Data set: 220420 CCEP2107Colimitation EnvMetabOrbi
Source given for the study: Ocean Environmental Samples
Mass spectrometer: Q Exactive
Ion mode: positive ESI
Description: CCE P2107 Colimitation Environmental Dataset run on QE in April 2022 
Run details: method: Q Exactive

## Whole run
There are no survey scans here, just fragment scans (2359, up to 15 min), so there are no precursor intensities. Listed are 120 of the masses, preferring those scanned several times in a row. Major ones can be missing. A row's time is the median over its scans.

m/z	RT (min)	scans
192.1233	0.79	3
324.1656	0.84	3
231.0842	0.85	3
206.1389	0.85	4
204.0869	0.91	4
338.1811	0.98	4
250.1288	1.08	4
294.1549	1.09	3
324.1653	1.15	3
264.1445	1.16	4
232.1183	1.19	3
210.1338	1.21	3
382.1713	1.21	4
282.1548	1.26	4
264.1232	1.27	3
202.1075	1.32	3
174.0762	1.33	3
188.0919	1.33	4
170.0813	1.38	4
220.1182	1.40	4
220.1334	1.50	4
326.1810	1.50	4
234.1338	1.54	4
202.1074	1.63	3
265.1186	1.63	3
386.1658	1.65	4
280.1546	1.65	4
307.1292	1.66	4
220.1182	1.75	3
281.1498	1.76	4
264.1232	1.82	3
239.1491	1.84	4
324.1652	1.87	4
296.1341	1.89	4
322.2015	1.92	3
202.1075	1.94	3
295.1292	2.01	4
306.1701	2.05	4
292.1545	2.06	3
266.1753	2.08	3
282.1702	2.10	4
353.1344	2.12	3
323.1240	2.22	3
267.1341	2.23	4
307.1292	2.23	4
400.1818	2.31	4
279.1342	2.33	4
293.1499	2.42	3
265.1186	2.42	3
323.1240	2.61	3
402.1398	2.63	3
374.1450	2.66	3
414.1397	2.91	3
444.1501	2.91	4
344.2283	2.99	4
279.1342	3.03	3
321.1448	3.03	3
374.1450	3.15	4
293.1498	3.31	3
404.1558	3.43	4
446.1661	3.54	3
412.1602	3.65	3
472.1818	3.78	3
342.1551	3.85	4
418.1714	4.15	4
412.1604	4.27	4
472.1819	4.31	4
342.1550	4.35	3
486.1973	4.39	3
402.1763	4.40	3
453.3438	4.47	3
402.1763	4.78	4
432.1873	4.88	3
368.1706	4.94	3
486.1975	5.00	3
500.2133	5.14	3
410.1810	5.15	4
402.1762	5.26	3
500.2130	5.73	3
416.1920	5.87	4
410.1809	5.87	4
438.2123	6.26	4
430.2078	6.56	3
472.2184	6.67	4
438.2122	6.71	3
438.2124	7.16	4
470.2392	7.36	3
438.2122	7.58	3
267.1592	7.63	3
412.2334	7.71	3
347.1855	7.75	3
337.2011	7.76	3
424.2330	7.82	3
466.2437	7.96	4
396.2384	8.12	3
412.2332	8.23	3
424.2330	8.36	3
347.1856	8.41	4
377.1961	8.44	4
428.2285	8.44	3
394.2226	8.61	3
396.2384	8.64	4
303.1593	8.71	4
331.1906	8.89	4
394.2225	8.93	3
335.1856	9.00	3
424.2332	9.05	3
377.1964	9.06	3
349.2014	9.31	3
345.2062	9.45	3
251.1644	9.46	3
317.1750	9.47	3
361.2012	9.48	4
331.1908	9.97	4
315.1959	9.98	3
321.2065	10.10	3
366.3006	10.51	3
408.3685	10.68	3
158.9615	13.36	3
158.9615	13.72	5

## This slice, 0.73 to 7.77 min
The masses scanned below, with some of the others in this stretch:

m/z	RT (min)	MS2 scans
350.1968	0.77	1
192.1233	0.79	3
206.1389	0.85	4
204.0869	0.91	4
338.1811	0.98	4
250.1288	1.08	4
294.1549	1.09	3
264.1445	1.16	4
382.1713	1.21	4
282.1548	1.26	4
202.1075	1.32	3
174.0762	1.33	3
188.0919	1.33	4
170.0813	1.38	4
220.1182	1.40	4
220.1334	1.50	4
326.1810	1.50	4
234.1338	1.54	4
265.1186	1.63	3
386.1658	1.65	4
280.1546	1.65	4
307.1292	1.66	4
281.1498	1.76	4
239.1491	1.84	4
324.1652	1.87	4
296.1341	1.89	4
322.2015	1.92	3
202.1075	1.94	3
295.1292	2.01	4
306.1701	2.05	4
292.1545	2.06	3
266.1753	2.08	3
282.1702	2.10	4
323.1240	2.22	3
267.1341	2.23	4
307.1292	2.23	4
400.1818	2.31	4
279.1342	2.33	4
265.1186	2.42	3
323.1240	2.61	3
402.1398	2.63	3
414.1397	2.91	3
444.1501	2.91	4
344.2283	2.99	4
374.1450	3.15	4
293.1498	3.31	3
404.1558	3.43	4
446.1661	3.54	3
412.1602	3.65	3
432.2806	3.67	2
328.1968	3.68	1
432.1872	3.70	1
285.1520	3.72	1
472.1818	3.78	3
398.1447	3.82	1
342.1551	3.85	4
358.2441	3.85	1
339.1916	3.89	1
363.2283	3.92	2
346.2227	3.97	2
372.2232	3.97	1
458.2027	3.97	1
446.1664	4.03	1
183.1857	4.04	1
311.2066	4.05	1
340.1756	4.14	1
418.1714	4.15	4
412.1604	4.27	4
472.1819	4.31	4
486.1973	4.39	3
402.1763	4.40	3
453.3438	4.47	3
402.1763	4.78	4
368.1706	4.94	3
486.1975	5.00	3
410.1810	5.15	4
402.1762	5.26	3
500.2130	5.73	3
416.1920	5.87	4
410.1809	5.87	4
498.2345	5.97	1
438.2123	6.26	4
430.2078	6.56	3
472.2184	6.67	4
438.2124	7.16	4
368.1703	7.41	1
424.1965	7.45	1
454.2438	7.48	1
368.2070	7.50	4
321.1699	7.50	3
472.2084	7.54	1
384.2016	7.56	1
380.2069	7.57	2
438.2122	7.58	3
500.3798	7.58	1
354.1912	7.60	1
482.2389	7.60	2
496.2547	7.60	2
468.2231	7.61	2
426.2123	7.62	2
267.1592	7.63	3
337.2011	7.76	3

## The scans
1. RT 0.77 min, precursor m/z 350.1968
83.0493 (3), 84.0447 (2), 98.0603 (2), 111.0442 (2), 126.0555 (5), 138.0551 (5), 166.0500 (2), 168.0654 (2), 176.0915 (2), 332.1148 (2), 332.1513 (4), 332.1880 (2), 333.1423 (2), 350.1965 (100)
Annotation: Ion formula probably C19H28NO5+. A better scan would help confirm this. (p = 0.76).
Annotated peaks:
  350.1965 precursor
  176.0915 C7H14NO4+
  168.0654 C8H10NO3+
  166.0500 C8H8NO3+
  138.0551 C7H8NO2+
  126.0555 C6H8NO2+
  111.0442 C6H7O2+
  98.0603 C5H8NO+
  84.0447 C4H6NO+
  83.0493 C5H7O+

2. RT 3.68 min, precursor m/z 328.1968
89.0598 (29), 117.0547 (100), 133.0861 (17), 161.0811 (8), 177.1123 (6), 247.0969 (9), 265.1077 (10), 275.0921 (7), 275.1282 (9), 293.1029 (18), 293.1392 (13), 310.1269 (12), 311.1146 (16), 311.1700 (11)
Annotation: Tentatively COC(=O)COCCOCCOCCOCCOCCO or a related isomer (C13H26O8, [M+NH4]+). (p = 0.52).
Ranked candidates for C13H26O8 [M+NH4]+:
  0.24 COC(=O)COCCOCCOCCOCCOCCO
  0.76 none of these
Annotated peaks:
  311.1700 C13H27O8+ loss of NH3
  177.1123 C8H17O4+
  161.0811 C7H13O4+
  133.0861 C6H13O3+
  117.0547 C5H9O3+
  89.0598 C4H9O2+

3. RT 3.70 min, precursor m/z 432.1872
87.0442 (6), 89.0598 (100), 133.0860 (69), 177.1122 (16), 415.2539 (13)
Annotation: Ion formula probably C19H30NO10+. (p = 0.81).
Annotated peaks:
  177.1122 C8H17O4+
  133.0860 C6H13O3+
  89.0598 C4H9O2+
  87.0442 C4H7O2+

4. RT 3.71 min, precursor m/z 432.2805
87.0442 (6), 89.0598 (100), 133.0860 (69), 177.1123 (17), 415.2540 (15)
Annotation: [M+NH4]+ of C18H38O10, probably Nonaethylene glycol, OCCOCCOCCOCCOCCOCCOCCOCCOCCO. (p = 0.88). Likely class: Organooxygen compounds.
Ranked candidates for C18H38O10 [M+NH4]+:
  0.88 Nonaethylene glycol, OCCOCCOCCOCCOCCOCCOCCOCCOCCO
  0.12 none of these
Annotated peaks:
  415.2540 C18H39O10+ loss of NH3
  177.1123 C8H17O4+ (piece *CCOCCOCCOCCO)
  133.0860 C6H13O3+ (piece *CCOCCOCCO)
  89.0598 C4H9O2+ (piece *CCOCCO)
  87.0442 C4H7O2+

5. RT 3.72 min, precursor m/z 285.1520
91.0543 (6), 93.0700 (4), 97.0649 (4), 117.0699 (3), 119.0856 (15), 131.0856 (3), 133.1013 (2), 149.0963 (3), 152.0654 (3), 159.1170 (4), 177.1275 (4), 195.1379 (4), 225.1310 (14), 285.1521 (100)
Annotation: Ion formula probably C15H25O3S+. (p = 0.85).
Annotated peaks:
  285.1521 precursor
  225.1310 C13H21OS+ loss of C2H4O2
  195.1379 C12H19O2+ loss of C3H6OS
  177.1275 C12H17O+
  159.1170 C12H15+
  152.0654 C9H12S+•
  149.0963 C10H13O+
  133.1013 C10H13+
  131.0856 C10H11+
  119.0856 C9H11+
  117.0699 C9H9+
  97.0649 C6H9O+
  93.0700 C7H9+
  91.0543 C7H7+

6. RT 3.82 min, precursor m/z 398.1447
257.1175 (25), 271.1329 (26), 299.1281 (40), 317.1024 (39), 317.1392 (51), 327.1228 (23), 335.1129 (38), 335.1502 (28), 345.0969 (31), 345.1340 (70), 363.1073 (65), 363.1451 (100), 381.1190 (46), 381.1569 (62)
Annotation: The ion is C18H24NO9+. (p = 0.95).
Annotated peaks:
  381.1190 C18H21O9+ loss of NH3
  363.1073 C18H19O8+ loss of H2O + NH3
  345.0969 C18H17O7+ loss of 2 H2O + NH3
  335.1129 C17H19O7+ loss of CH5NO2
  317.1024 C17H17O6+
  271.1329 C17H19O3+
  257.1175 C16H17O3+

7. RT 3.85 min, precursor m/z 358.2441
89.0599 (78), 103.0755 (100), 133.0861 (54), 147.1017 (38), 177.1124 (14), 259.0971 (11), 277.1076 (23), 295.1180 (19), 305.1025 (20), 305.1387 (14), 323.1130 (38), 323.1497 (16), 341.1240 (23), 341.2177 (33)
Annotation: Tentatively COCCOCCOCCOCCOCCOCCOCCO or a related isomer (C15H32O8, [M+NH4]+). (p = 0.51). Likely class: Organooxygen compounds.
Ranked candidates for C15H32O8 [M+NH4]+:
  0.40 COCCOCCOCCOCCOCCOCCOCCO
  0.60 none of these
Annotated peaks:
  341.2177 C15H33O8+ loss of NH3
  177.1124 C8H17O4+
  147.1017 C7H15O3+
  133.0861 C6H13O3+
  103.0755 C5H11O2+
  89.0599 C4H9O2+

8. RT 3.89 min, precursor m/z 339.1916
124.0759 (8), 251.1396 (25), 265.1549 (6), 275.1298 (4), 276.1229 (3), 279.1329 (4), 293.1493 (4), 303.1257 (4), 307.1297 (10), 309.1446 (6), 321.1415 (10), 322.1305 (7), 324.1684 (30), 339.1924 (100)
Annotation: Ion formula probably C17H27N2O5+. A better scan would help confirm this. (p = 0.77).
Annotated peaks:
  339.1924 precursor
  324.1684 C16H24N2O5+•
  309.1446 C15H21N2O5+ loss of C2H6
  293.1493 C15H21N2O4+ loss of C2H6O
  276.1229 C15H18NO4+
  265.1549 C14H21N2O3+ loss of C3H6O2
  251.1396 C13H19N2O3+ loss of C4H8O2
  124.0759 C7H10NO+

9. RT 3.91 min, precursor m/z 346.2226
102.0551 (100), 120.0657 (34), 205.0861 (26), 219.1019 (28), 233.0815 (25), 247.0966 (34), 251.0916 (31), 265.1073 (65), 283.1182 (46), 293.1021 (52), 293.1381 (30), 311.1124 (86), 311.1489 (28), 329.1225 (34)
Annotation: Small ions: 120.0657 C4H10NO3+, 102.0551 C4H8NO2+. Formula: undetermined. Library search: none.

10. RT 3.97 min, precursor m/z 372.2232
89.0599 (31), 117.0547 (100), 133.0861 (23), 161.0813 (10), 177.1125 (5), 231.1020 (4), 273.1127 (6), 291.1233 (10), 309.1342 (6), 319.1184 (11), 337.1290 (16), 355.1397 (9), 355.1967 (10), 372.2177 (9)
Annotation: Tentatively COC(=O)COCCOCCOCCOCCOCCOCCO or a related isomer (C15H30O9, [M+NH4]+). (p = 0.52). Likely class: Carboxylic acids and derivatives.
Ranked candidates for C15H30O9 [M+NH4]+:
  0.17 COC(=O)COCCOCCOCCOCCOCCOCCO
  0.04 O=C(O)CCOCCOCCOCCOCCOCCOCCO
  0.79 none of these
Annotated peaks:
  355.1967 C15H31O9+ loss of NH3
  177.1125 C8H17O4+
  161.0813 C7H13O4+
  133.0861 C6H13O3+
  117.0547 C5H9O3+
  89.0599 C4H9O2+

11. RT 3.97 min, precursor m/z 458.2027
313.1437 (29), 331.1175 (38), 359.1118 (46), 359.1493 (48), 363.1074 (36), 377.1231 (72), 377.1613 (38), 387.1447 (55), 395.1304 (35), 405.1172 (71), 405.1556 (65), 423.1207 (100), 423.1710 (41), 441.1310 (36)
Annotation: C21H32NO10+; most likely C21H28O10 as [M+NH4]+. No structure assigned. (p = 0.98).
Annotated peaks:
  405.1556 C21H25O8+ loss of 2 H2O + NH3
  387.1447 C21H23O7+
  377.1231 C19H21O8+
  363.1074 C18H19O8+
  359.1493 C20H23O6+
  331.1175 C18H19O6+
  313.1437 C19H21O4+

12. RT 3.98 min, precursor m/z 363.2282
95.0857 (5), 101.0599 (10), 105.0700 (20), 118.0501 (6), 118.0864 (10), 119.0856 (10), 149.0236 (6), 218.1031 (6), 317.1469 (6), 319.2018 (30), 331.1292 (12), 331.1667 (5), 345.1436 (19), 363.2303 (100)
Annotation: Ion formula probably C20H31N2O4+. A better scan would help confirm this. (p = 0.90).
Annotated peaks:
  363.2303 precursor
  319.2018 C18H27N2O3+ loss of C2H4O
  149.0236 C8H5O3+
  119.0856 C9H11+
  118.0864 C5H12NO2+
  118.0501 C4H8NO3+
  105.0700 C8H9+
  101.0599 C5H9O2+
  95.0857 C7H11+

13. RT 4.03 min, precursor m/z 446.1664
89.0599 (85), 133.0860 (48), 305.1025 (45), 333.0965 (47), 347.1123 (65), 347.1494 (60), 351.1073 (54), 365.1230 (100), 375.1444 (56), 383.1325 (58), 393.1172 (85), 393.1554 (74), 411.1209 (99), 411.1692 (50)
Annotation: C19H28NO11+; most likely C19H24O11 as [M+NH4]+. No structure assigned. (p = 0.88).
Annotated peaks:
  365.1230 C18H21O8+
  351.1073 C17H19O8+
  347.1123 C18H19O7+
  333.0965 C17H17O7+
  305.1025 C16H17O6+
  133.0860 C6H13O3+
  89.0599 C4H9O2+

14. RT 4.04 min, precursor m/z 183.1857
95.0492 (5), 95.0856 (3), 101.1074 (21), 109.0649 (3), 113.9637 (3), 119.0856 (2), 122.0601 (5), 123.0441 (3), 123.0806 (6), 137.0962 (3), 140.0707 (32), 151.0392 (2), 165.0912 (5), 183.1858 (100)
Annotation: C11H23N2+; most likely C11H22N2 as [M+H]+. No structure assigned.

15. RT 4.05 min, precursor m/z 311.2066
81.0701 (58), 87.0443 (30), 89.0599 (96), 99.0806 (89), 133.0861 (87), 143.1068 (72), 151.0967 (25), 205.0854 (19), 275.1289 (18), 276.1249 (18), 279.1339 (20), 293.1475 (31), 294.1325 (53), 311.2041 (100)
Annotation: Formula candidates: C14H31O7+ 0.86. If right, neutral C14H30O7, [M+H]+. Under C14H31O7+: fragments: 151.0967 C6H15O4+, 143.1068 C8H15O2+, 133.0861 C6H13O3+, 99.0806 C6H11O+, 89.0599 C4H9O2+, 87.0443 C4H7O2+, 81.0701 C6H9+. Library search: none.

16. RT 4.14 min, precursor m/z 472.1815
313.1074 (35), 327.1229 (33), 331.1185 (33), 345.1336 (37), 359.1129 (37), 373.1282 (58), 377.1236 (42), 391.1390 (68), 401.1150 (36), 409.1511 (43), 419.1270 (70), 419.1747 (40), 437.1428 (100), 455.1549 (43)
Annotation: The ion is C21H30NO11+. (p = 1.00).
Annotated peaks:
  455.1549 C21H27O11+ loss of NH3
  391.1390 C20H23O8+
  377.1236 C19H21O8+
  373.1282 C20H21O7+
  359.1129 C19H19O7+
  345.1336 C19H21O6+
  331.1185 C18H19O6+
  327.1229 C19H19O5+
  313.1074 C18H17O5+

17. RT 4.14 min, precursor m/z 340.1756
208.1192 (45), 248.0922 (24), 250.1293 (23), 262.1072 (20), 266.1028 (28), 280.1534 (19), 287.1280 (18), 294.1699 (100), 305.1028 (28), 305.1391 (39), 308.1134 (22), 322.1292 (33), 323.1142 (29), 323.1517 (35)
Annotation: Losses from the precursor: H2O + NH3 to 305.1391, CH2O2 to 294.1699, C2H4O2 to 280.1534. Formula: undetermined. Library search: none.

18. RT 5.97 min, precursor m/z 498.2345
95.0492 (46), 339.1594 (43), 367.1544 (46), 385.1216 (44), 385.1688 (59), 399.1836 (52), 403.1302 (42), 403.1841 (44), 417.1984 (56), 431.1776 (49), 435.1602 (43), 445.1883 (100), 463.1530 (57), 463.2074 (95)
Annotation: The ion is C24H36NO10+.

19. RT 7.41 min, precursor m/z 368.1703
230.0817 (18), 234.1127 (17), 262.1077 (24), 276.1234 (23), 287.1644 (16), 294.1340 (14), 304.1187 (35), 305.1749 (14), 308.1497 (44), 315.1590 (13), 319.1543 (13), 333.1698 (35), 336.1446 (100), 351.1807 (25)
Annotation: C18H26NO7+; most likely C18H25NO7 as [M+H]+. No structure assigned. (p = 0.87).
Annotated peaks:
  336.1446 C17H22NO6+ loss of CH4O
  308.1497 C16H22NO5+ loss of C2H4O2
  304.1187 C16H18NO5+
  294.1340 C15H20NO5+ loss of C3H6O2
  276.1234 C15H18NO4+ loss of C3H8O3
  262.1077 C14H16NO4+
  234.1127 C13H16NO3+

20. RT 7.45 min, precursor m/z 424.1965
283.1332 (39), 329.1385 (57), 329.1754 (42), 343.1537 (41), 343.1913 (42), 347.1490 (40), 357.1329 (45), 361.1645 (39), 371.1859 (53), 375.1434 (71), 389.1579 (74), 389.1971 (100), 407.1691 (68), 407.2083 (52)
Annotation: C21H30NO8+; most likely C21H26O8 as [M+NH4]+. No structure assigned. (p = 0.93).
Annotated peaks:
  375.1434 C20H23O7+
  361.1645 C20H25O6+ loss of CH5NO2
  357.1329 C20H21O6+
  347.1490 C19H23O6+ loss of C2H7NO2
  343.1537 C20H23O5+
  329.1754 C20H25O4+ loss of CH5NO4
  329.1385 C19H21O5+
  283.1332 C18H19O3+

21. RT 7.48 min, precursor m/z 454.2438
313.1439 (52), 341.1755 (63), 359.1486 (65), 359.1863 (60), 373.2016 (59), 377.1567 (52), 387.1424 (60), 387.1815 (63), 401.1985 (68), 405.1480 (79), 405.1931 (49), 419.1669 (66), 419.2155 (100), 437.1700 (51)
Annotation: The ion is C23H36NO8+.

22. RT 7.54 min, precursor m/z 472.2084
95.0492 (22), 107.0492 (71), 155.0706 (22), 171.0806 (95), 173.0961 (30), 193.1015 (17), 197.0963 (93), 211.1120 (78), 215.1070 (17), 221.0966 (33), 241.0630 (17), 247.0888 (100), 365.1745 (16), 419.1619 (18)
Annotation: Ion formula probably C23H35ClNO7+. (p = 0.65).
Annotated peaks:
  419.1619 C23H28ClO5+ loss of 2 H2O + NH3
  247.0888 C15H16ClO+
  241.0630 C12H14ClO3+
  221.0966 C16H13O+
  215.1070 C14H15O2+
  211.1120 C15H15O+
  197.0963 C14H13O+
  193.1015 C15H13+
  173.0961 C12H13O+
  171.0806 C12H11O+
  155.0706 C8H11O3+
  107.0492 C7H7O+
  95.0492 C6H7O+

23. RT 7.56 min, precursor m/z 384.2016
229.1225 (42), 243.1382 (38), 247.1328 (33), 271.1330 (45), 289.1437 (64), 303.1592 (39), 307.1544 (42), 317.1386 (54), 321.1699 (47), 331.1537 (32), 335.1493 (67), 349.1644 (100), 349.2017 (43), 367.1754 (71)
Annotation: C19H30NO7+; most likely C19H26O7 as [M+NH4]+. No structure assigned. (p = 0.99).
Annotated peaks:
  367.1754 C19H27O7+ loss of NH3
  349.1644 C19H25O6+ loss of H2O + NH3
  335.1493 C18H23O6+
  331.1537 C19H23O5+ loss of 2 H2O + NH3
  321.1699 C18H25O5+ loss of CH5NO2
  317.1386 C18H21O5+
  307.1544 C17H23O5+ loss of C2H7NO2
  303.1592 C18H23O4+
  289.1437 C17H21O4+
  271.1330 C17H19O3+
  247.1328 C15H19O3+
  243.1382 C16H19O2+

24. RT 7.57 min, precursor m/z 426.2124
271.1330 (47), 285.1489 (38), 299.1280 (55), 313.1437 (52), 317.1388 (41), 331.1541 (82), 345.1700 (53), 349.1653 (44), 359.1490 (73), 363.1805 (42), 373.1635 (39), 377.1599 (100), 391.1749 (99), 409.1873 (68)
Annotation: C21H32NO8+; most likely C21H28O8 as [M+NH4]+. No structure assigned. (p = 0.95).
Annotated peaks:
  409.1873 C21H29O8+ loss of NH3
  391.1749 C21H27O7+ loss of H2O + NH3
  377.1599 C20H25O7+
  363.1805 C20H27O6+ loss of CH5NO2
  359.1490 C20H23O6+
  349.1653 C19H25O6+ loss of C2H7NO2
  345.1700 C20H25O5+
  331.1541 C19H23O5+
  317.1388 C18H21O5+
  313.1437 C19H21O4+
  299.1280 C18H19O4+
  285.1489 C18H21O3+

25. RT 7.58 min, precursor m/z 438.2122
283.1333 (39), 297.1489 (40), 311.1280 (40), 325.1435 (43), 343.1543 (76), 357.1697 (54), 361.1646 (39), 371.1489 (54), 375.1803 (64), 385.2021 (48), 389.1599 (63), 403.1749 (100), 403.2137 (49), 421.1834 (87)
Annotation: C22H32NO8+; most likely C22H28O8 as [M+NH4]+. No structure assigned. (p = 0.95). Likely class: Prenol lipids.
Annotated peaks:
  403.1749 C22H27O7+ loss of H2O + NH3
  389.1599 C21H25O7+
  375.1803 C21H27O6+ loss of CH5NO2
  371.1489 C21H23O6+
  361.1646 C20H25O6+ loss of C2H7NO2
  357.1697 C21H25O5+
  343.1543 C20H23O5+
  325.1435 C20H21O4+
  311.1280 C19H19O4+
  297.1489 C19H21O3+

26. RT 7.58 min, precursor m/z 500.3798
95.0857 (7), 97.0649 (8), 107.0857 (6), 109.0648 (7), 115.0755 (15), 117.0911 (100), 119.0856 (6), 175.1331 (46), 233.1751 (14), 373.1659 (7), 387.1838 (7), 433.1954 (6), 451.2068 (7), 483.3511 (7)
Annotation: [M+NH4]+ of C24H50O9; probably PPG (8), CC(O)COC(C)COC(C)COC(C)COC(C)COC(C)COC(C)COC(C)CO or a near isomer. (p = 0.80). Likely class: Organooxygen compounds.
Ranked candidates for C24H50O9 [M+NH4]+:
  0.21 PPG (8), CC(O)COC(C)COC(C)COC(C)COC(C)COC(C)COC(C)COC(C)CO
  0.79 none of these
Annotated peaks:
  233.1751 C12H25O4+
  175.1331 C9H19O3+
  119.0856 C9H11+
  117.0911 C6H13O2+
  115.0755 C6H11O2+
  109.0648 C7H9O+
  107.0857 C8H11+
  97.0649 C6H9O+
  95.0857 C7H11+

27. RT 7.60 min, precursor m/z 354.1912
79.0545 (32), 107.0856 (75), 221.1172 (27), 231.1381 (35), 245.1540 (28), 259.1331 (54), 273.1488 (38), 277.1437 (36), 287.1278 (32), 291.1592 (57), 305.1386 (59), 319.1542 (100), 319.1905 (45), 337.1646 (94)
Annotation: C18H28NO6+; most likely C18H24O6 as [M+NH4]+. No structure assigned. (p = 1.00).
Annotated peaks:
  337.1646 C18H25O6+ loss of NH3
  319.1542 C18H23O5+ loss of H2O + NH3
  305.1386 C17H21O5+
  291.1592 C17H23O4+ loss of CH5NO2
  287.1278 C17H19O4+
  277.1437 C16H21O4+ loss of C2H7NO2
  273.1488 C17H21O3+
  259.1331 C16H19O3+
  245.1540 C16H21O2+
  231.1381 C15H19O2+
  221.1172 C13H17O3+
  107.0856 C8H11+
  79.0545 C6H7+

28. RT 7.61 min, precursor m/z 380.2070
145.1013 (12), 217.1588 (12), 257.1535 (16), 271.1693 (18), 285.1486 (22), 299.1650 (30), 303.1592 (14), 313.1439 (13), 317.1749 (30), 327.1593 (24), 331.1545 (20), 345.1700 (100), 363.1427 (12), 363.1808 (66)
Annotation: C20H30NO6+; most likely C20H26O6 as [M+NH4]+. No structure assigned. (p = 0.97).
Annotated peaks:
  363.1808 C20H27O6+ loss of NH3
  345.1700 C20H25O5+ loss of H2O + NH3
  331.1545 C19H23O5+
  327.1593 C20H23O4+ loss of 2 H2O + NH3
  317.1749 C19H25O4+ loss of CH5NO2
  313.1439 C19H21O4+
  303.1592 C18H23O4+ loss of C2H7NO2
  299.1650 C19H23O3+
  285.1486 C18H21O3+
  271.1693 C18H23O2+
  257.1535 C17H21O2+
  217.1588 C15H21O+
  145.1013 C11H13+

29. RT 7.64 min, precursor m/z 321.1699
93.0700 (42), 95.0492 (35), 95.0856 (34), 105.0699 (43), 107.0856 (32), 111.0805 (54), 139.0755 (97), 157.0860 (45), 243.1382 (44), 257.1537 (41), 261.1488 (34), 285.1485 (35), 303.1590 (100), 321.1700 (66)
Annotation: The ion is C18H25O5+. (p = 1.00).
Annotated peaks:
  321.1700 precursor
  303.1590 C18H23O4+ loss of H2O
  285.1485 C18H21O3+ loss of 2 H2O
  261.1488 C16H21O3+ loss of C2H4O2
  257.1537 C17H21O2+ loss of CH2O2 + H2O
  243.1382 C16H19O2+ loss of C2H6O3
  157.0860 C8H13O3+
  139.0755 C8H11O2+
  111.0805 C7H11O+
  107.0856 C8H11+
  105.0699 C8H9+
  95.0856 C7H11+
  95.0492 C6H7O+
  93.0700 C7H9+

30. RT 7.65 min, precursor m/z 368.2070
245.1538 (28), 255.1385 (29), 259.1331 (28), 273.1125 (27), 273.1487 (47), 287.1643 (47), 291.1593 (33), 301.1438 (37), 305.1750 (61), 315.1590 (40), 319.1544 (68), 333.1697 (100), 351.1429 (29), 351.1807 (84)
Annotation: C19H30NO6+; most likely C19H26O6 as [M+NH4]+. No structure assigned. (p = 1.00).
Annotated peaks:
  351.1807 C19H27O6+ loss of NH3
  333.1697 C19H25O5+ loss of H2O + NH3
  319.1544 C18H23O5+
  315.1590 C19H23O4+ loss of 2 H2O + NH3
  305.1750 C18H25O4+ loss of CH5NO2
  301.1438 C18H21O4+
  291.1593 C17H23O4+ loss of C2H7NO2
  287.1643 C18H23O3+
  273.1487 C17H21O3+
  273.1125 C16H17O4+
  259.1331 C16H19O3+
  255.1385 C17H19O2+
  245.1538 C16H21O2+

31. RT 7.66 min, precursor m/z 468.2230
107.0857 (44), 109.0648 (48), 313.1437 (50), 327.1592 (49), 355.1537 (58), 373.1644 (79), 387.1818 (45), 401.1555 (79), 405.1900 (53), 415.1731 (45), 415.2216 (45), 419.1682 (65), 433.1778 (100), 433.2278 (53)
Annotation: The ion is C23H34NO9+. (p = 1.00).
Annotated peaks:
  415.2216 C20H33NO8+•
  387.1818 C22H27O6+
  373.1644 C21H25O6+
  355.1537 C21H23O5+
  327.1592 C20H23O4+
  109.0648 C7H9O+
  107.0857 C8H11+

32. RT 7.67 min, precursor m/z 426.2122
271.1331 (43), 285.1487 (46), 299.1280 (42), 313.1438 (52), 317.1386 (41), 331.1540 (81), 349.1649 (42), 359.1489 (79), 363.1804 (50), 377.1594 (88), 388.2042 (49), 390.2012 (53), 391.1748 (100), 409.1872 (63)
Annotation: C21H32NO8+; most likely C21H28O8 as [M+NH4]+. No structure assigned. (p = 0.97).
Annotated peaks:
  409.1872 C21H29O8+ loss of NH3
  391.1748 C21H27O7+ loss of H2O + NH3
  377.1594 C20H25O7+
  363.1804 C20H27O6+ loss of CH5NO2
  359.1489 C20H23O6+
  349.1649 C19H25O6+ loss of C2H7NO2
  331.1540 C19H23O5+
  317.1386 C18H21O5+
  313.1438 C19H21O4+
  299.1280 C18H19O4+
  285.1487 C18H21O3+

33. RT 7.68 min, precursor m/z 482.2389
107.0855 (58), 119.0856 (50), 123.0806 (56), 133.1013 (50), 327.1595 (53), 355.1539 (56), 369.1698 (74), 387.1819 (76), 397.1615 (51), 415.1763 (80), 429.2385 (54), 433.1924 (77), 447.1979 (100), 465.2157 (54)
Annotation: C24H36NO9+; most likely C24H32O9 as [M+NH4]+. No structure assigned. A better scan would help confirm this. (p = 0.93).
Annotated peaks:
  415.1763 C23H27O7+
  369.1698 C22H25O5+
  355.1539 C21H23O5+
  133.1013 C10H13+
  123.0806 C8H11O+
  119.0856 C9H11+
  107.0855 C8H11+

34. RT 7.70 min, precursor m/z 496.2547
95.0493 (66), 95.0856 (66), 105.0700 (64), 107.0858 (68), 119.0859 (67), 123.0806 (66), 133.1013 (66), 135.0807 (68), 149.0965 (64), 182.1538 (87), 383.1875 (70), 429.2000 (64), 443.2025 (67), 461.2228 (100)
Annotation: The ion is C25H38NO9+. (p = 1.00).
Annotated peaks:
  429.2000 C20H31NO9+•
  182.1538 C11H20NO+
  149.0965 C10H13O+
  135.0807 C9H11O+
  133.1013 C10H13+
  123.0806 C8H11O+
  119.0859 C9H11+
  107.0858 C8H11+
  105.0700 C8H9+
  95.0856 C7H11+
  95.0493 C6H7O+

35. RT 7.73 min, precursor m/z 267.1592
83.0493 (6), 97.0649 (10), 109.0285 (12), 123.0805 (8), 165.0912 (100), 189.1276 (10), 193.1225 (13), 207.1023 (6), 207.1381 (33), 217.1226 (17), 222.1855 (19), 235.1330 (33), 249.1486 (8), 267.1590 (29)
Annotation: The ion is C15H23O4+. (p = 1.00).
Annotated peaks:
  267.1590 precursor
  249.1486 C15H21O3+ loss of H2O
  235.1330 C14H19O3+ loss of CH4O
  217.1226 C14H17O2+
  207.1381 C13H19O2+ loss of C2H4O2
  207.1023 C12H15O3+ loss of C3H8O
  193.1225 C12H17O2+ loss of C3H6O2
  189.1276 C13H17O+ loss of C2H6O3
  165.0912 C10H13O2+
  123.0805 C8H11O+
  109.0285 C6H5O2+
  97.0649 C6H9O+
  83.0493 C5H7O+

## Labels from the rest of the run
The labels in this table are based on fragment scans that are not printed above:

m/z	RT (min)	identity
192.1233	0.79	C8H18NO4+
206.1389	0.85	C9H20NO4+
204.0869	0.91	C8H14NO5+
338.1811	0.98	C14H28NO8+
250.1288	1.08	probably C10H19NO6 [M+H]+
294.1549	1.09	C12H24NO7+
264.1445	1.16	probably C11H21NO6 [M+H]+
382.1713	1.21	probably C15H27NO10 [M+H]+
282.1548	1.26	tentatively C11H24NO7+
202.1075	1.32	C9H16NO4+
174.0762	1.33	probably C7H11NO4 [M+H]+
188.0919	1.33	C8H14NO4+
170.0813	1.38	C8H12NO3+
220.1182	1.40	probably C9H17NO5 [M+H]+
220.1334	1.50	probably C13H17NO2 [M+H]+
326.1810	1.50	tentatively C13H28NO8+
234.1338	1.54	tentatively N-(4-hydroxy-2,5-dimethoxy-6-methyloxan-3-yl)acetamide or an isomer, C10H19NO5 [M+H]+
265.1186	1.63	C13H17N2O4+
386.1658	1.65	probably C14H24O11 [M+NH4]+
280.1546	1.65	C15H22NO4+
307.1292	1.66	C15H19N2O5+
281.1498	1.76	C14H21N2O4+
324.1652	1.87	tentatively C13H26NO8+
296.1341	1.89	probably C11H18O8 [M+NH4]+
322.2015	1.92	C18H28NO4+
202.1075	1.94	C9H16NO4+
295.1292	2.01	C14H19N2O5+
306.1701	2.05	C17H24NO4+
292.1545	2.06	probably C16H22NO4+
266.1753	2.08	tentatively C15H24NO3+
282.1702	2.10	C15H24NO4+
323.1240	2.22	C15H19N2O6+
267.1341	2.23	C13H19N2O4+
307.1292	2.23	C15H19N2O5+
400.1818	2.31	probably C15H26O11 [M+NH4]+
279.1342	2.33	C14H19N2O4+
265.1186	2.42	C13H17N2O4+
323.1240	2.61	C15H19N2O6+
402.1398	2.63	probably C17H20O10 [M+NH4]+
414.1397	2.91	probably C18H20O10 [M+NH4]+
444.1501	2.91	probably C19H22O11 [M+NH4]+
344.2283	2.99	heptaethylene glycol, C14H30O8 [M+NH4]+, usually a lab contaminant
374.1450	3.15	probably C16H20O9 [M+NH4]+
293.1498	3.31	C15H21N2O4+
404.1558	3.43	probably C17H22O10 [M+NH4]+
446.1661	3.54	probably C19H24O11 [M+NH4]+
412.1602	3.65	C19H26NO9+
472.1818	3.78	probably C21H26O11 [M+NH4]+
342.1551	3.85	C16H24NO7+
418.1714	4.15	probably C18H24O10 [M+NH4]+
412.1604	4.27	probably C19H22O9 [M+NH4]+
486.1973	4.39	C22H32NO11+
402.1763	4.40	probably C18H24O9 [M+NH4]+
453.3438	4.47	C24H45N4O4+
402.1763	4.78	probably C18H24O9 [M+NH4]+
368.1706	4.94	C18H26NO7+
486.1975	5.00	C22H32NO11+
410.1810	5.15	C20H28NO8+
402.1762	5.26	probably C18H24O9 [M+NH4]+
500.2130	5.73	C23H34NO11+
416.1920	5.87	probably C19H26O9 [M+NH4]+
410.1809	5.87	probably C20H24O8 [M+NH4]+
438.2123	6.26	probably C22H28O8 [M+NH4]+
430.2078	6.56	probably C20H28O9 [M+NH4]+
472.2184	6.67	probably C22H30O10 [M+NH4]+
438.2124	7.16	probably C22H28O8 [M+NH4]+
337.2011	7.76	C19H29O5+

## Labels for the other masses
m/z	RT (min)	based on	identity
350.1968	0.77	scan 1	tentatively C19H28NO5+
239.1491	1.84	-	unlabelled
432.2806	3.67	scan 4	likely Nonaethylene glycol, C18H38O10 [M+NH4]+, usually a lab contaminant
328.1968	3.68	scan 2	tentatively COC(=O)COCCOCCOCCOCCOCCO or an isomer, C13H26O8 [M+NH4]+, usually a lab contaminant
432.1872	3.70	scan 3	tentatively C19H30NO10+
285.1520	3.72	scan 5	tentatively C15H25O3S+
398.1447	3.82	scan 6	C18H24NO9+
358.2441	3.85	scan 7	tentatively COCCOCCOCCOCCOCCOCCOCCO or an isomer, C15H32O8 [M+NH4]+, usually a lab contaminant
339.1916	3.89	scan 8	tentatively C17H27N2O5+
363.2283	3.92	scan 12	tentatively C20H31N2O4+
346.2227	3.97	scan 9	unlabelled
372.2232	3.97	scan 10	tentatively COC(=O)COCCOCCOCCOCCOCCOCCO or an isomer, C15H30O9 [M+NH4]+, usually a lab contaminant
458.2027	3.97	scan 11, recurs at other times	probably C21H28O10 [M+NH4]+ (perhaps background, or a peak's tail)
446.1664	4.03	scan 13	probably C19H24O11 [M+NH4]+
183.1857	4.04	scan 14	probably C11H22N2 [M+H]+
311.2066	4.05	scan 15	unlabelled
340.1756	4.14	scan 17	unlabelled
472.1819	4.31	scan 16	C21H30NO11+
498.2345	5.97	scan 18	probably C24H36NO10+
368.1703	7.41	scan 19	probably C18H25NO7 [M+H]+
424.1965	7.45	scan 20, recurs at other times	probably C21H26O8 [M+NH4]+ (perhaps background, or a peak's tail)
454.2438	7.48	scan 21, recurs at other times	probably C23H36NO8+ (perhaps background, or a peak's tail)
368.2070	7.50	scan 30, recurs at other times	probably C19H26O6 [M+NH4]+ (perhaps background, or a peak's tail)
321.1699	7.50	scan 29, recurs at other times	C18H25O5+ (perhaps background, or a peak's tail)
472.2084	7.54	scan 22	tentatively C23H35ClNO7+
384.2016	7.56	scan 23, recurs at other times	probably C19H26O7 [M+NH4]+ (perhaps background, or a peak's tail)
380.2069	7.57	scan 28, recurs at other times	probably C20H26O6 [M+NH4]+ (perhaps background, or a peak's tail)
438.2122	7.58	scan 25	probably C22H28O8 [M+NH4]+
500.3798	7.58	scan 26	likely PPG (8) or an isomer, C24H50O9 [M+NH4]+, usually a lab contaminant
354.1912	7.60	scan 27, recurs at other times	probably C18H24O6 [M+NH4]+ (perhaps background, or a peak's tail)
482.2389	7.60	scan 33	probably C24H32O9 [M+NH4]+
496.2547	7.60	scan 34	C25H38NO9+
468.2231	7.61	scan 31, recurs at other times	C23H34NO9+ (perhaps background, or a peak's tail)
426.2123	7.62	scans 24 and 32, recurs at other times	probably C21H28O8 [M+NH4]+ (perhaps background, or a peak's tail)
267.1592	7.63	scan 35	C15H23O4+